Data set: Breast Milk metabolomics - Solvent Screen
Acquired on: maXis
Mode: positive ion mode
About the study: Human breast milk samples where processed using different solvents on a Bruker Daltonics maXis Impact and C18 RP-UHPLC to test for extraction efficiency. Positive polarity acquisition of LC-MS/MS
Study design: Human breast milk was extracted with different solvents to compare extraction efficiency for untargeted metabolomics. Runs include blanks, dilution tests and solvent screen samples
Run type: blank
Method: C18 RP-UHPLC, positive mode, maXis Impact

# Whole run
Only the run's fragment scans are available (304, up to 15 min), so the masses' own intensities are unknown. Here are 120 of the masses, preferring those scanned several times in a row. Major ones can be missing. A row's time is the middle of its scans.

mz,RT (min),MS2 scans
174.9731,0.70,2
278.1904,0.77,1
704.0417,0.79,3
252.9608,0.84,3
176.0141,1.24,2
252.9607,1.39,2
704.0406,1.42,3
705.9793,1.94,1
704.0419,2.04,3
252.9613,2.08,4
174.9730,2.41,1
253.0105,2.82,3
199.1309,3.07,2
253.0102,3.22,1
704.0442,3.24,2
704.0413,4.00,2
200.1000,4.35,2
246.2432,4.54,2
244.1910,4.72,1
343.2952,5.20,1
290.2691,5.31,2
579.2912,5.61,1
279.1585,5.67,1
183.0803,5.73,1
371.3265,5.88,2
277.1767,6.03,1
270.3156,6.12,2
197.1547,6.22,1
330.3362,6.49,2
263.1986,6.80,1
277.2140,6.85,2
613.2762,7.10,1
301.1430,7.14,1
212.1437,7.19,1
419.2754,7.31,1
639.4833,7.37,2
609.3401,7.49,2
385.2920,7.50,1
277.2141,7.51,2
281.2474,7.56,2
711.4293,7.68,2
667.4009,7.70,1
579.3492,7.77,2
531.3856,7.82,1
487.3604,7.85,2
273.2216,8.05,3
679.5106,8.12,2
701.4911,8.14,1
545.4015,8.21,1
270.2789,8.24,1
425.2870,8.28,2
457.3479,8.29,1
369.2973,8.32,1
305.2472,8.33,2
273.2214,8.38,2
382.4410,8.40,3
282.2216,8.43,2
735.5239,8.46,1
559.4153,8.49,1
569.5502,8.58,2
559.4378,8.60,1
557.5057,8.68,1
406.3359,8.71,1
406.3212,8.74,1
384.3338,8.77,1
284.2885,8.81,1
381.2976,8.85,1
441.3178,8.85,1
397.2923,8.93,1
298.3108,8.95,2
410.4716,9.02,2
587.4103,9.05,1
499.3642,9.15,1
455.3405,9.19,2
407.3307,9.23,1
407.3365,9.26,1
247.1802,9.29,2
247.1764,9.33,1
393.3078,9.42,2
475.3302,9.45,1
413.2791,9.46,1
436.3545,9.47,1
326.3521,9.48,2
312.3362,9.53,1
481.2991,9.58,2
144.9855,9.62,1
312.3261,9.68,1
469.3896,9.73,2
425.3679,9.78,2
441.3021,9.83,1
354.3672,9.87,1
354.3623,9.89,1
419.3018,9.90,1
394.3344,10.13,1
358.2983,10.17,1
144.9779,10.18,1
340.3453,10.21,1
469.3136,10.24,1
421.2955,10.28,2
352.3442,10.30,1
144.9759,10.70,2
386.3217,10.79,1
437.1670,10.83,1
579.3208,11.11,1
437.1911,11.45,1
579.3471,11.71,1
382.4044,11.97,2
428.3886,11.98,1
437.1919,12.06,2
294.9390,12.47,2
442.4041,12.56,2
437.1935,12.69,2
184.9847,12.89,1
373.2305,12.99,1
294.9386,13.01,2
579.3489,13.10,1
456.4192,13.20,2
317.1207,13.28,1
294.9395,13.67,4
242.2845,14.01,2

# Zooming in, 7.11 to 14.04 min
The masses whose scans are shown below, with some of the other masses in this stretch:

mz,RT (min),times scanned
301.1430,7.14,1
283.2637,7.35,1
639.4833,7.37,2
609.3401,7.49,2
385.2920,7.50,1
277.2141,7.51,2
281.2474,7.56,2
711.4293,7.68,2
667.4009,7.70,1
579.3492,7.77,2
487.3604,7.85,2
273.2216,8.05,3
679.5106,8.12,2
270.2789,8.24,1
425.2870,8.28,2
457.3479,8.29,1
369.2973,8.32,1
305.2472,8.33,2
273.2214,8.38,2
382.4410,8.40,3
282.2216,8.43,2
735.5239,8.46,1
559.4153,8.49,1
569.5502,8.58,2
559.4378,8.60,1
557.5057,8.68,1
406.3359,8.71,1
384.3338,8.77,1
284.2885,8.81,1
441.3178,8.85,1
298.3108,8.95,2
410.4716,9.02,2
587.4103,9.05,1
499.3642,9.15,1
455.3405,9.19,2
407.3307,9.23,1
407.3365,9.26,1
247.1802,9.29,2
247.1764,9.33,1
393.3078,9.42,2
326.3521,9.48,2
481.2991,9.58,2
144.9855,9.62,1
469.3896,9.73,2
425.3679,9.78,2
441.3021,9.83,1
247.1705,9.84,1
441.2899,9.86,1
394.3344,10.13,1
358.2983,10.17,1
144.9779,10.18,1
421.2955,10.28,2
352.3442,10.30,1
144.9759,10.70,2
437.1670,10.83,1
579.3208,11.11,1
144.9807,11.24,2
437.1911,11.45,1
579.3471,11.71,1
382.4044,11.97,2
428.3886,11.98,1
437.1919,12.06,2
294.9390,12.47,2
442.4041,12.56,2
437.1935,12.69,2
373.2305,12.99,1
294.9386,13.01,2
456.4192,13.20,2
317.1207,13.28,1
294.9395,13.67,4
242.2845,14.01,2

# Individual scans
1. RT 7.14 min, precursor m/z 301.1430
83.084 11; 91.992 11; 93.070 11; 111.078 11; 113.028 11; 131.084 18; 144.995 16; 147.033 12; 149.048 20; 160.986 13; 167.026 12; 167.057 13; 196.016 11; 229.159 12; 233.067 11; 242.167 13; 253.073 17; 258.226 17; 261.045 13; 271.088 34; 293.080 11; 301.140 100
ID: Best ion formula, uncertain: C16H22NaO4+. Another ion of the same compound would help confirm this. Much of the strong signal is not assigned to this ion.

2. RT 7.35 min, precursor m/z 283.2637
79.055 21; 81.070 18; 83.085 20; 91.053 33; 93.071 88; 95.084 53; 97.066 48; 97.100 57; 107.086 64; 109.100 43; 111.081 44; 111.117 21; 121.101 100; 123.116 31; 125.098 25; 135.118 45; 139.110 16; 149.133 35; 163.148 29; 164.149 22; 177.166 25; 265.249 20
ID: The ion is C18H35O2+. Class: Fatty Acyls.
Annotated peaks:
79.055 C6H7+
81.070 C6H9+
83.085 C6H11+
91.053 C7H7+
93.071 C7H9+
95.084 C7H11+
97.066 C6H9O+
97.100 C7H13+
107.086 C8H11+
109.100 C8H13+
111.081 C7H11O+
111.117 C8H15+
121.101 C9H13+
123.116 C9H15+
135.118 C10H15+
139.110 C9H15O+
149.133 C11H17+

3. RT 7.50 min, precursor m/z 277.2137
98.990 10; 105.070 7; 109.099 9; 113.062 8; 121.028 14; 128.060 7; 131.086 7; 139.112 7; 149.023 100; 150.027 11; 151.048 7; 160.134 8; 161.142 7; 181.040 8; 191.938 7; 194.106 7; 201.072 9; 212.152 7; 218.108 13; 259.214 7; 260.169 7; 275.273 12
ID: The ion is C18H29O2+. This scan alone may not settle the call. Much of the strong signal is not assigned to this ion.

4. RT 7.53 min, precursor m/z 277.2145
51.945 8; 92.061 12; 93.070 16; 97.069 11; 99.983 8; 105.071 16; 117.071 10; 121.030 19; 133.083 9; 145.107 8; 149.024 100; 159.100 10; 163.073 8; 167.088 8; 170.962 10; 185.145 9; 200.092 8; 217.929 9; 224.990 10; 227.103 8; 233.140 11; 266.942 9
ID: The ion is C18H29O2+. This scan alone may not settle the call. Much of the strong signal is not assigned to this ion.

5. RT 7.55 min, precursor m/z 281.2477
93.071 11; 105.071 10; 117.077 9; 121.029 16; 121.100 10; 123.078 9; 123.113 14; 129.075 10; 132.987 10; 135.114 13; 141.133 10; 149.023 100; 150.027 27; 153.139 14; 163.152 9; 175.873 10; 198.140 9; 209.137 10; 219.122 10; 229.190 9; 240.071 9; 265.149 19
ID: Best ion formula, uncertain: C18H33O2+. This scan alone may not settle the call. Much of the strong signal is not assigned to this ion.

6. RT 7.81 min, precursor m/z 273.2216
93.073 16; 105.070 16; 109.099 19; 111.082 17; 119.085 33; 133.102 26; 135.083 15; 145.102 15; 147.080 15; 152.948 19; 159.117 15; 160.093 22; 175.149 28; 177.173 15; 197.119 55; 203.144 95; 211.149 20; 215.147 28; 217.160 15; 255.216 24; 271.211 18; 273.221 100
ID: Best ion formula, uncertain: C19H29O+. Much of the strong signal is not assigned to this ion.

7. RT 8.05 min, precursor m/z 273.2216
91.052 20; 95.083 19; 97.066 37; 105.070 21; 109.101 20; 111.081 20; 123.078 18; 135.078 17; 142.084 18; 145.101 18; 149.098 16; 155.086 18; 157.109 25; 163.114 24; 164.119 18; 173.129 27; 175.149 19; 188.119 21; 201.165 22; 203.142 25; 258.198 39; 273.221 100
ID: The ion is C19H29O+.
Annotated peaks:
97.066 C6H9O+
105.070 C8H9+
109.101 C8H13+
111.081 C7H11O+
145.101 C11H13+
175.149 C13H19+
201.165 C15H21+
203.142 C14H19O+
273.221 precursor

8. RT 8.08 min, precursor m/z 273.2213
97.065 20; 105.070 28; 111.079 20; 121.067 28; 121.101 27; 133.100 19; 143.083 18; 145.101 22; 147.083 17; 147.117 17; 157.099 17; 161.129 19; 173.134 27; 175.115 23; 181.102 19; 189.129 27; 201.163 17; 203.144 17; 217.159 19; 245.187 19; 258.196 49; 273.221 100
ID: The ion is C19H29O+.
Annotated peaks:
97.065 C6H9O+
105.070 C8H9+
111.079 C7H11O+
121.101 C9H13+
133.100 C10H13+
145.101 C11H13+
147.117 C11H15+
173.134 C13H17+
201.163 C15H21+
203.144 C14H19O+
217.159 C15H21O+
245.187 C17H25O+
273.221 precursor

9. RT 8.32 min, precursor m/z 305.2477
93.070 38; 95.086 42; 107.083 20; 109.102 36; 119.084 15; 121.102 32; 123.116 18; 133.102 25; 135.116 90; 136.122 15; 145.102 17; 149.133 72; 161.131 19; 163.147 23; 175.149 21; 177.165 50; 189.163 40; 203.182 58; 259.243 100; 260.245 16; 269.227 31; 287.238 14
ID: The ion is C20H33O2+.
Annotated peaks:
93.070 C7H9+
95.086 C7H11+
109.102 C8H13+
119.084 C9H11+
121.102 C9H13+
123.116 C9H15+
133.102 C10H13+
135.116 C10H15+
145.102 C11H13+
149.133 C11H17+
161.131 C12H17+
163.147 C12H19+
175.149 C13H19+
177.165 C13H21+
189.163 C14H21+
259.243 C19H31+
269.227 C20H29+
287.238 C20H31O+

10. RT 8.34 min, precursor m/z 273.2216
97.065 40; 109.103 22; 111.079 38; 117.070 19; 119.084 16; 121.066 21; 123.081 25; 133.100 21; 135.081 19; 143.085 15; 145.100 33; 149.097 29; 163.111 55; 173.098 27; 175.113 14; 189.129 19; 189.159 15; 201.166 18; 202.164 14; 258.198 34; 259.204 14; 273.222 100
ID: Best ion formula, uncertain: C19H29O+.
Annotated peaks:
97.065 C6H9O+
111.079 C7H11O+
117.070 C9H9+
121.066 C8H9O+
123.081 C8H11O+
133.100 C10H13+
135.081 C9H11O+
143.085 C11H11+
145.100 C11H13+
149.097 C10H13O+
163.111 C11H15O+
189.129 C13H17O+
259.204 C18H27O+
273.222 precursor

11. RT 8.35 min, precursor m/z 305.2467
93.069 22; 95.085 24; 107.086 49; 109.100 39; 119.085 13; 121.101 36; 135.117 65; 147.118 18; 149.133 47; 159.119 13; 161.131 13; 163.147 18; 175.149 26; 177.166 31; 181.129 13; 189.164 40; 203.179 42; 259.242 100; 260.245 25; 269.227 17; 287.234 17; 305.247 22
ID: The ion is C20H33O2+.
Annotated peaks:
93.069 C7H9+
95.085 C7H11+
107.086 C8H11+
109.100 C8H13+
119.085 C9H11+
121.101 C9H13+
135.117 C10H15+
147.118 C11H15+
149.133 C11H17+
161.131 C12H17+
163.147 C12H19+
175.149 C13H19+
189.164 C14H21+
203.179 C15H23+
259.242 C19H31+
269.227 C20H29+
287.234 C20H31O+
305.247 precursor

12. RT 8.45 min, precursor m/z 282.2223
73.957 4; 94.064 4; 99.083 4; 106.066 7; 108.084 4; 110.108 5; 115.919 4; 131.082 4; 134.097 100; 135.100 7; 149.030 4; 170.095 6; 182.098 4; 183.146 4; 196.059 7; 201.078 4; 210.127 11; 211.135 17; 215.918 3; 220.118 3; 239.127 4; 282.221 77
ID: [M+H]+ of C20H27N; best candidate, uncertain: DBDPA, CC(C)(C)c1ccc(Nc2ccc(C(C)(C)C)cc2)cc1.
Annotated peaks:
106.066 C7H8N+
134.097 C9H12N+
170.095 C12H12N+
210.127 C15H16N+
282.221 precursor
Structure candidates for C20H27N [M+H]+, most likely first:
52% DBDPA, CC(C)(C)c1ccc(Nc2ccc(C(C)(C)C)cc2)cc1
13% N-phenyl-4-(2,4,4-trimethylpentan-2-yl)aniline, CC(C)(C)CC(C)(C)c1ccc(Nc2ccccc2)cc1
35% other

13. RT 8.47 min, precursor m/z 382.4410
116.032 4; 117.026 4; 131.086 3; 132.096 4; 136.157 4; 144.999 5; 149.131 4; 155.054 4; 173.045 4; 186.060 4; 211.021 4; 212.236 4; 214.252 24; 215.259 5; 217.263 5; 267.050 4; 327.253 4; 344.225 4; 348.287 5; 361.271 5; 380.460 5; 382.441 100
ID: Best ion formula, uncertain: C26H56N+.

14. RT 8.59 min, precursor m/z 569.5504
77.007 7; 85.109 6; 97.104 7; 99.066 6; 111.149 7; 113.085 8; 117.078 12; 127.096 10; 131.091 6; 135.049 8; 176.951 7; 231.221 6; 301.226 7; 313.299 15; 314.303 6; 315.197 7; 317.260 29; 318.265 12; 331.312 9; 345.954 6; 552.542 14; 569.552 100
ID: Formula: undetermined. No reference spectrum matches.

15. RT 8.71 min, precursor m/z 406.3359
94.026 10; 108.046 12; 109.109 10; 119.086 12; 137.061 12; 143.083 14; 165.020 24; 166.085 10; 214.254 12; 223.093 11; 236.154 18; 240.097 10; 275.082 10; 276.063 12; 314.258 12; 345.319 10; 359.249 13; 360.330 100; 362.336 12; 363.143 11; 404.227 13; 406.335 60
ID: Neutral losses: CH2O2 to 360.330. Formula candidates: C22H48NO3S+, score 0.11. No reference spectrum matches.

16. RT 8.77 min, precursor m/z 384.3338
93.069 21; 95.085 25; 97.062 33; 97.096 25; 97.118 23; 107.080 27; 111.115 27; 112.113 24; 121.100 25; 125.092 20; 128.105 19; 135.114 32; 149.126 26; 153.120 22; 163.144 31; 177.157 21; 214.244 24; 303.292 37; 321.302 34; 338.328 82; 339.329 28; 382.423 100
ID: Neutral losses: CH2O2 to 338.328. Low-mass fragments fit 112.113 C7H14N+, 111.115 C8H15+. Formula: undetermined. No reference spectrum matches.

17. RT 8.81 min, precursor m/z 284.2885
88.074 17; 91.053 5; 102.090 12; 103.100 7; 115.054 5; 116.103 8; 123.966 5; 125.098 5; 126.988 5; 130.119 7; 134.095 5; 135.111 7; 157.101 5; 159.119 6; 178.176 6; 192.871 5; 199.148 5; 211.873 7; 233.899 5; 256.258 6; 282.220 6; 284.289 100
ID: Neutral losses: C2H4 to 256.258. Formula: undetermined. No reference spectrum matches.

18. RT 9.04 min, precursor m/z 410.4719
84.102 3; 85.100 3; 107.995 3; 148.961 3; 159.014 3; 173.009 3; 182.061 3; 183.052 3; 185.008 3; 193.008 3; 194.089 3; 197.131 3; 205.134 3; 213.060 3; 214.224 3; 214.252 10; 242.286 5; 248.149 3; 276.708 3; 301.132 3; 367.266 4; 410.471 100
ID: Best ion formula, uncertain: C28H60N+.

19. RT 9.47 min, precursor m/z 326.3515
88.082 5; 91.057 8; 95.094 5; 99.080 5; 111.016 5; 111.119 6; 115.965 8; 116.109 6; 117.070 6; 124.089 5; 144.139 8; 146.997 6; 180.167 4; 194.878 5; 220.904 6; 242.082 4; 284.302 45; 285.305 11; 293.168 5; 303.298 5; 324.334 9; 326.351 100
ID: Neutral losses: C3H6 to 284.302. Low-mass fragments fit 117.070 C9H9+. Formula: undetermined. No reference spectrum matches.

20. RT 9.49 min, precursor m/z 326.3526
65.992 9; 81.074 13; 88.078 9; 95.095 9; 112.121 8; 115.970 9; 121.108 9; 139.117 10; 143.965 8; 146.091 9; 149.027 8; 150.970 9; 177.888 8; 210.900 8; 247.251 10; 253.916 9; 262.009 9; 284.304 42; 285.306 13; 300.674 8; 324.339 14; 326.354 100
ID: Neutral losses: C3H6 to 284.304. Formula: undetermined. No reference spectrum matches.

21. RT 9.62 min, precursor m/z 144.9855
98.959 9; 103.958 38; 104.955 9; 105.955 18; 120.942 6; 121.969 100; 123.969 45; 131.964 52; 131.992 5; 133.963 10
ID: Likely inorganic or metal-containing ion.

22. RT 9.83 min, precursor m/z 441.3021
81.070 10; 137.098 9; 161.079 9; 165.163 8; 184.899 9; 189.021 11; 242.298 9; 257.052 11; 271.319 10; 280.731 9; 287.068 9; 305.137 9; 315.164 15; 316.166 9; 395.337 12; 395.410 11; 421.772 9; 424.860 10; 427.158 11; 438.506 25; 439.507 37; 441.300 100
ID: Low-mass fragments fit 81.070 C6H9+. Formula: undetermined. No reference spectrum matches.

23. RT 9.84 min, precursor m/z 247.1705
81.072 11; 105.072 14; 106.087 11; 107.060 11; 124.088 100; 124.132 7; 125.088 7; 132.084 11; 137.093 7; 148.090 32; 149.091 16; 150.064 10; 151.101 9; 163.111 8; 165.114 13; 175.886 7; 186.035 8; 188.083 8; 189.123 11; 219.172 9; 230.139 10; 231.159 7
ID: Best ion formula, uncertain: C16H23O2+. Much of the strong signal is not assigned to this ion.

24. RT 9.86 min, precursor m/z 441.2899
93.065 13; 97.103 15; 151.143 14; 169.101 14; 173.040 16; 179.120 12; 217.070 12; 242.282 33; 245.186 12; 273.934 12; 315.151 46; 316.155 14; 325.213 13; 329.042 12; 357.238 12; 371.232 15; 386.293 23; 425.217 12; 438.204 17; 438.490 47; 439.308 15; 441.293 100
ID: Low-mass fragments fit 97.103 C7H13+. Formula: undetermined. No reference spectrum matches.

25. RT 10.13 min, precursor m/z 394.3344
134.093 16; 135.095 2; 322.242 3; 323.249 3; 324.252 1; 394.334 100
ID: Formula candidates: C24H44NO3+, score 0.08. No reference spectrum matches.

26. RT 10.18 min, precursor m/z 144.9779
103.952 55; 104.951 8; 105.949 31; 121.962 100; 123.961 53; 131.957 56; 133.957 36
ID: Likely inorganic or metal-containing ion.

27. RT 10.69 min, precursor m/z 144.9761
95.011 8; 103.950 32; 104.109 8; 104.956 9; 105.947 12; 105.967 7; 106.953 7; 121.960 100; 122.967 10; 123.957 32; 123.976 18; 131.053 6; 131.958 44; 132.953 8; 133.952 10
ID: Likely inorganic or metal-containing ion.

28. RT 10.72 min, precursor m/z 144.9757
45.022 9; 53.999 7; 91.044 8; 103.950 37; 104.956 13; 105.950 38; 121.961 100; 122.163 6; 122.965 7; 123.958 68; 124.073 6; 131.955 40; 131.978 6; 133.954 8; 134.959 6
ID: Likely inorganic or metal-containing ion.

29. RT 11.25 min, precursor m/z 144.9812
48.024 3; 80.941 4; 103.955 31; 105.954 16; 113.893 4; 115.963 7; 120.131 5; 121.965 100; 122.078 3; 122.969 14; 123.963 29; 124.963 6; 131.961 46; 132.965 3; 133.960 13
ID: Likely inorganic or metal-containing ion.

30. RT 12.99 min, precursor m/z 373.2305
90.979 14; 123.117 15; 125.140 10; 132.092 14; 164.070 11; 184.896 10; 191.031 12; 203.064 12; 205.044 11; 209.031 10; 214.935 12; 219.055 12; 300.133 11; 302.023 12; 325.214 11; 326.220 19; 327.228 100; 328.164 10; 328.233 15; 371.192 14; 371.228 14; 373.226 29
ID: Low-mass fragments fit 123.117 C9H15+. Formula candidates: C18H33N2O6+, score 0.25. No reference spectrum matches.

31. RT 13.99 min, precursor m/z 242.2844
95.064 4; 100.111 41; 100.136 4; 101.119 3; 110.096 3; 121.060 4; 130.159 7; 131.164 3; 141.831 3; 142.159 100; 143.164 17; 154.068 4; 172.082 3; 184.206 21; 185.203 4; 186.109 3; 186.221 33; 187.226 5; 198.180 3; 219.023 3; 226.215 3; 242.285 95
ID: [M]+ of C16H36N; best candidate, uncertain: Tetrabutylammonium, CCCC[N+](CCCC)(CCCC)CCCC.
Annotated peaks:
100.111 C6H14N+
130.159 C8H20N+
142.159 C9H20N+
184.206 C12H26N+
186.221 C12H28N+
242.285 precursor
Structure candidates for C16H36N [M]+, most likely first:
55% Tetrabutylammonium, CCCC[N+](CCCC)(CCCC)CCCC
45% other

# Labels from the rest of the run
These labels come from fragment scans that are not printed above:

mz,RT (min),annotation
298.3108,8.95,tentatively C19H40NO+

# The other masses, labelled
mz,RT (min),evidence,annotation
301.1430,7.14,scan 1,tentatively C16H22NaO4+ (the spectrum may be mixed)
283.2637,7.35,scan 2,C18H35O2+
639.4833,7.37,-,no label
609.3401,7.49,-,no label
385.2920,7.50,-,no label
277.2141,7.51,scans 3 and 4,probably C18H29O2+ (the spectrum may be mixed)
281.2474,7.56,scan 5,tentatively C18H33O2+ (the spectrum may be mixed)
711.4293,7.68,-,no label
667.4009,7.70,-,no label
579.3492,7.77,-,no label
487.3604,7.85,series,"likely a PEG-type polymer or detergent, one of a series with steps of C2H4O"
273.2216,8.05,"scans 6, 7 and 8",tentatively C19H29O+ (the spectrum may be mixed)
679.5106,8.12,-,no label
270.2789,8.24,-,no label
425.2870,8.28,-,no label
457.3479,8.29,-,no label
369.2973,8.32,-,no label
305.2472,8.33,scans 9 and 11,C20H33O2+
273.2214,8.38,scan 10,tentatively C19H29O+
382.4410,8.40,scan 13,tentatively C26H56N+
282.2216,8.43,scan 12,"tentatively DBDPA, C20H27N [M+H]+, usually a lab contaminant"
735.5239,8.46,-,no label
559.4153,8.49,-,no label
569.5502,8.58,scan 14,no label
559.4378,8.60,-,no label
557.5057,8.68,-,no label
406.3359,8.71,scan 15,no label
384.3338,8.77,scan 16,no label
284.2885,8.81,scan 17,no label
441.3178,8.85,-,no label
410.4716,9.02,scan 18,tentatively C28H60N+
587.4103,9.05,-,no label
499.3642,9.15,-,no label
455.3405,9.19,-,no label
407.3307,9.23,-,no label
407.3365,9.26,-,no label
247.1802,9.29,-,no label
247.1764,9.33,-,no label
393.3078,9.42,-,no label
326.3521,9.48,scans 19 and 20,no label
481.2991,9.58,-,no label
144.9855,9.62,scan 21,probably an inorganic or metal-containing ion
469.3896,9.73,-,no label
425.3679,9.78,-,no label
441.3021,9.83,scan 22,no label
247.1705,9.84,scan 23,tentatively C16H23O2+ (the spectrum may be mixed)
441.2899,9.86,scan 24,no label
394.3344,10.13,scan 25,no label
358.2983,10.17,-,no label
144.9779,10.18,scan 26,probably an inorganic or metal-containing ion
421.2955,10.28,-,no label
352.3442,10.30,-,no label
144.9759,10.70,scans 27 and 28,probably an inorganic or metal-containing ion
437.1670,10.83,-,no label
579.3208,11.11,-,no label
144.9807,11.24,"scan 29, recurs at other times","probably an inorganic or metal-containing ion (perhaps background, or a peak's tail)"
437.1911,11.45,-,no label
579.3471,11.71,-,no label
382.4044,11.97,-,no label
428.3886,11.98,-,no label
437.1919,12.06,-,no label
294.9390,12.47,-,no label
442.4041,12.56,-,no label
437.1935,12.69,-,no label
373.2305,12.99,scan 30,no label
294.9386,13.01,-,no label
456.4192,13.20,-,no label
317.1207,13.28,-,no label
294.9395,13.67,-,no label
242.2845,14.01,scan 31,"tentatively Tetrabutylammonium, C16H36N [M]+, usually a lab contaminant"